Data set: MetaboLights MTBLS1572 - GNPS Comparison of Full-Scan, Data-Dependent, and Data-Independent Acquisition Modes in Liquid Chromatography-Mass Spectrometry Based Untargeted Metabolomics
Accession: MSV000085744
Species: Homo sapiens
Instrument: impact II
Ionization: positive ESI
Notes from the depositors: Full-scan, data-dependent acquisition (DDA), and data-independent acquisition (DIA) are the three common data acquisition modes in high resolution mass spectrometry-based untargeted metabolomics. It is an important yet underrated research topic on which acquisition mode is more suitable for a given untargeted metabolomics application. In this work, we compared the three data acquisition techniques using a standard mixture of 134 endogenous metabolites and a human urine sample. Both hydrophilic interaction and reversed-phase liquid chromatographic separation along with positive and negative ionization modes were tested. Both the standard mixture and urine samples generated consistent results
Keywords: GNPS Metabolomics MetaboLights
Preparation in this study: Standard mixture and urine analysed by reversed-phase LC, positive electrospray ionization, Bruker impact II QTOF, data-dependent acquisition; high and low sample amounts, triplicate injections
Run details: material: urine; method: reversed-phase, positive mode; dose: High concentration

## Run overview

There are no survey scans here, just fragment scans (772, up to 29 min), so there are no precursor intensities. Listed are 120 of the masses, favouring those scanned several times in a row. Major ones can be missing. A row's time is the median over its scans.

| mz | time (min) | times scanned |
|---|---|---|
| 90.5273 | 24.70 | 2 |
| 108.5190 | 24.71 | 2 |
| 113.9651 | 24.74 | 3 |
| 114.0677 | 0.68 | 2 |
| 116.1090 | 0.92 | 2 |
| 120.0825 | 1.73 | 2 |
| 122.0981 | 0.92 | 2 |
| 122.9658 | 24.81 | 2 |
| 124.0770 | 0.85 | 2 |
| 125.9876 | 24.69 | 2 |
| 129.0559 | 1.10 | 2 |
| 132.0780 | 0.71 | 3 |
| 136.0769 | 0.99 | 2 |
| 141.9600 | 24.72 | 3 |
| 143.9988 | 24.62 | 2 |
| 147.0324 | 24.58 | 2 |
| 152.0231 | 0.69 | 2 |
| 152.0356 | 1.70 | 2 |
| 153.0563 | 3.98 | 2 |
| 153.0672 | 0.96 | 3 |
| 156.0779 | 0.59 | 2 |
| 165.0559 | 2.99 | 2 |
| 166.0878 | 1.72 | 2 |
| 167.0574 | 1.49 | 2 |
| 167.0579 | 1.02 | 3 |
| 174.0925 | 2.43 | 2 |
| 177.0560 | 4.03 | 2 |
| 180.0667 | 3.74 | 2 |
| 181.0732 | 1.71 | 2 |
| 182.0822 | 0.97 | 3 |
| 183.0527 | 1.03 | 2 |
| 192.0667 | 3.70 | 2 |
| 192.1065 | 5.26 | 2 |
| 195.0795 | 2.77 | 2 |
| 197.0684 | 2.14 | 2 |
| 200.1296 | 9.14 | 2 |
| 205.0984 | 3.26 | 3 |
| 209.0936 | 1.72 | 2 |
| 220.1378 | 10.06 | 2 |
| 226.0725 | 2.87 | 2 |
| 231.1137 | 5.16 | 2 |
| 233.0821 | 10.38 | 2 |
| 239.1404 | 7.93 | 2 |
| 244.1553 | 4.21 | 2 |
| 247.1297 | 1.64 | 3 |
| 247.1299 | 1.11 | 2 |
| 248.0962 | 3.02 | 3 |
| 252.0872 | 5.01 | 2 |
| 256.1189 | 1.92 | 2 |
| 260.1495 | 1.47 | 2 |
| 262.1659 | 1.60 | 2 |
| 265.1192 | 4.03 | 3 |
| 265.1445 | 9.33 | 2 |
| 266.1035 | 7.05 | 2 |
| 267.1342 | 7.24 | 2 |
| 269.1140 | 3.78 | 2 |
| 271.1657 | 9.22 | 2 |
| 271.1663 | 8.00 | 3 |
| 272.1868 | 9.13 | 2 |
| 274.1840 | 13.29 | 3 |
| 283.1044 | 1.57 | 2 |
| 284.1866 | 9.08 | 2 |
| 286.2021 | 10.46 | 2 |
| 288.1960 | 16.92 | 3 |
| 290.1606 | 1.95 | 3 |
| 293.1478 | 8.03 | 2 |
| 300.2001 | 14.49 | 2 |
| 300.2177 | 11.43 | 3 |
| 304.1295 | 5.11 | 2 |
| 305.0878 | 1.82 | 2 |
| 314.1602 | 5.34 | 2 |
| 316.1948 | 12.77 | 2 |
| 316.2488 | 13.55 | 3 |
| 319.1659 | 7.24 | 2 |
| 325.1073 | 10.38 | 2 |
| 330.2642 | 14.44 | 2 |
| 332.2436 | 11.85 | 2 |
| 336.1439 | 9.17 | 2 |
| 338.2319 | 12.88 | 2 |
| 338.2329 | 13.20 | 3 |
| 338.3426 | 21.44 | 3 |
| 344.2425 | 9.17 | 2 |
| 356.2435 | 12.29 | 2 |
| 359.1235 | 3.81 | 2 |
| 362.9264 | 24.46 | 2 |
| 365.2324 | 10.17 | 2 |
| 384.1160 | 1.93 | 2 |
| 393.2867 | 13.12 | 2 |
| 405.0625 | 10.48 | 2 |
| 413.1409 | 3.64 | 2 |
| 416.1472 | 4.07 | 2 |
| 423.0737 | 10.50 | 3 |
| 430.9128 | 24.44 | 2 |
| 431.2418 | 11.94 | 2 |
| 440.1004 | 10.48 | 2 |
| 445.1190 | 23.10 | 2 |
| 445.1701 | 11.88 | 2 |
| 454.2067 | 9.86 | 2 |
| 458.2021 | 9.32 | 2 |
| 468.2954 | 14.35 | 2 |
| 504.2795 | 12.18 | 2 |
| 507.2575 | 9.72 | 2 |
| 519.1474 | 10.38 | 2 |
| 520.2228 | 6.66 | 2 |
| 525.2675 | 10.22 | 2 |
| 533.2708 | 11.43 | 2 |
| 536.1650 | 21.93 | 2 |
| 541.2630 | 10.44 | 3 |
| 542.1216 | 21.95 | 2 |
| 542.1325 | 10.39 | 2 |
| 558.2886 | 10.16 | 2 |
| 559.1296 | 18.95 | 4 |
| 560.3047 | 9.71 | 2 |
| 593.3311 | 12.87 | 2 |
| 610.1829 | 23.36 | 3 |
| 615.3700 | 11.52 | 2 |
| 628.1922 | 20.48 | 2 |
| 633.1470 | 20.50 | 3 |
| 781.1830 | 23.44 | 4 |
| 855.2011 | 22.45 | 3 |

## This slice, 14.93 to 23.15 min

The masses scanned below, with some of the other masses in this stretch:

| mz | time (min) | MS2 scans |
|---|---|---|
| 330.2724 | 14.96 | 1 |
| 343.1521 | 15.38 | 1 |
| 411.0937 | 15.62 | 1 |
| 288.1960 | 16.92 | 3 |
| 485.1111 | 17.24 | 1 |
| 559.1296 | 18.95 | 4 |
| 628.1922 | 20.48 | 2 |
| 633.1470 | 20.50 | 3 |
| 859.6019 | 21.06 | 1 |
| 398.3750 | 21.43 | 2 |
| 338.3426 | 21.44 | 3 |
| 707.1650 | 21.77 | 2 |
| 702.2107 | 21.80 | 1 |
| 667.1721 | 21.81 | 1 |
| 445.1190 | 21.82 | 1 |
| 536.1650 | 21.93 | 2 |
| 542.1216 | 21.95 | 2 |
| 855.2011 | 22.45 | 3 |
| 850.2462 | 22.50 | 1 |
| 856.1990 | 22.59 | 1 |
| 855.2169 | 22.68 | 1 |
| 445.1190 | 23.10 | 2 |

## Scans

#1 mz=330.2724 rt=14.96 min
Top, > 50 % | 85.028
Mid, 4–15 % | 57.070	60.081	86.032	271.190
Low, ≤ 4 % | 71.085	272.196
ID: By mass alone: 60.081 C3H10N+, 57.070 C4H9+.

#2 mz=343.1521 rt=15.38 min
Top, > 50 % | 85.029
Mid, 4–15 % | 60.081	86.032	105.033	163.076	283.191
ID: Best ion formula, uncertain: C20H23O5+. (p = 0.51).
Ranked candidates for C20H22O5 [M+H]+: Di(propylene glycol) dibenzoate, CC(COCC(C)OC(=O)c1ccccc1)OC(=O)c1ccccc1: 24%; 2-(2-benzoyloxypropoxy)propyl benzoate, CC(COC(=O)c1ccccc1)OCC(C)OC(=O)c1ccccc1: 9%; 1-(1-benzoyloxypropoxy)propyl benzoate, CCC(OC(=O)c1ccccc1)OC(CC)OC(=O)c1ccccc1: 4%; 3-(3-benzoyloxypropoxy)propyl benzoate, O=C(OCCCOCCCOC(=O)c1ccccc1)c1ccccc1: 3%; other: 60%
Fragment ions: 85.029 C4H5O2+; 105.033 C7H5O+; 163.076 C10H11O2+

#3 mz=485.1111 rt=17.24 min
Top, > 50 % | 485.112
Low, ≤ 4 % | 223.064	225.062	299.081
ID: Best ion formula, uncertain: C23H21F3N2NaO3S+. Another ion of the same compound would help confirm this. (p = 0.76)

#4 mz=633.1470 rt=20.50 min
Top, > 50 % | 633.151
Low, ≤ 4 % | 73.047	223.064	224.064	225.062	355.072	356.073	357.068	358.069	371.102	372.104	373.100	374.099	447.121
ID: Likely siloxane background ion. A better scan would help confirm this. (p = 0.93)

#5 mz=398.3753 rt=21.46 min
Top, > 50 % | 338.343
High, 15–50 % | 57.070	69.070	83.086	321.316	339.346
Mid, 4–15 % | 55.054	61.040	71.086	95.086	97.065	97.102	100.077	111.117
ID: By mass alone: 111.117 C8H15+, 97.102 C7H13+, 95.086 C7H11+, 83.086 C6H11+, 71.086 C5H11+, 69.070 C5H9+, 57.070 C4H9+, 55.054 C4H7+. Tentative formulas, best first: C23H48N3O2+ 0.19.

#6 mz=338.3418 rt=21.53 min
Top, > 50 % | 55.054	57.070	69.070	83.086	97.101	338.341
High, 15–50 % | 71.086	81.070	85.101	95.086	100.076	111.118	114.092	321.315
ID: Likely formula C22H43NO ([M+H]+, ion C22H44NO+). (p = 0.76).
Fragment ions: 55.054 C4H7+; 57.070 C4H9+; 69.070 C5H9+; 71.086 C5H11+; 81.070 C6H9+; 83.086 C6H11+; 85.101 C6H13+; 95.086 C7H11+; 97.101 C7H13+; 100.076 C5H10NO+; 111.118 C8H15+; 114.092 C6H12NO+; 321.315 C22H41O+ loss of NH3; 338.341 C22H44NO+ (precursor)

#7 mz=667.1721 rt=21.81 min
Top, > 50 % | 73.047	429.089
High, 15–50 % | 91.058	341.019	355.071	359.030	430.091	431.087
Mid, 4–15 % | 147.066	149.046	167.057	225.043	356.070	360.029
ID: Likely siloxane background ion. (p = 0.95)

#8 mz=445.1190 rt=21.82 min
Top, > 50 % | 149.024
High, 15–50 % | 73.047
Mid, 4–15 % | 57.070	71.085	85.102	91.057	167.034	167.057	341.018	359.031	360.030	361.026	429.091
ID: Likely metal adduct ion. (p = 0.52)

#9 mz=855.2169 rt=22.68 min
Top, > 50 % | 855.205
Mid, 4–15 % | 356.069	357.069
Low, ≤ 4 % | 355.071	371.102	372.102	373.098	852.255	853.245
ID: Likely siloxane background ion. (p = 0.95)

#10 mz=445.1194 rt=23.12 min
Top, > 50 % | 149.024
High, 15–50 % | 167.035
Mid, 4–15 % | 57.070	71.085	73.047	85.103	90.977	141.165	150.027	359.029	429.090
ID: Likely metal adduct ion. (p = 0.52)

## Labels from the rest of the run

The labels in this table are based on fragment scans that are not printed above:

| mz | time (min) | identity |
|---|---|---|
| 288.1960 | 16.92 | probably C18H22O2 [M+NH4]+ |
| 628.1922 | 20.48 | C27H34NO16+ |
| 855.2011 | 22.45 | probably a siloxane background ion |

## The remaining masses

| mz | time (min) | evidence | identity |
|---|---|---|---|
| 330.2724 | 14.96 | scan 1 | unlabelled |
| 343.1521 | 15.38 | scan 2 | tentatively C20H23O5+ |
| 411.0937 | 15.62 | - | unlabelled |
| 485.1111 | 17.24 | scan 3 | tentatively C23H21F3N2NaO3S+ |
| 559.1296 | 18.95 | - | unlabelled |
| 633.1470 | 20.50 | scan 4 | probably a siloxane background ion |
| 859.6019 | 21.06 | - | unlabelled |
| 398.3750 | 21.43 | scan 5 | unlabelled |
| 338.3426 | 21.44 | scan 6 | probably C22H43NO [M+H]+ |
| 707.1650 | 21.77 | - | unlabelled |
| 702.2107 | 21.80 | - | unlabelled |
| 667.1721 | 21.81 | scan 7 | probably a siloxane background ion |
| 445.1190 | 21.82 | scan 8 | probably a metal adduct ion |
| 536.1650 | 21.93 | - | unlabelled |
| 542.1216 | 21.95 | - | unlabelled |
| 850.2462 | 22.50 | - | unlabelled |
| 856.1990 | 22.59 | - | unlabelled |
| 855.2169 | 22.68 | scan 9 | probably a siloxane background ion |
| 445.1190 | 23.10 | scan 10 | probably a metal adduct ion |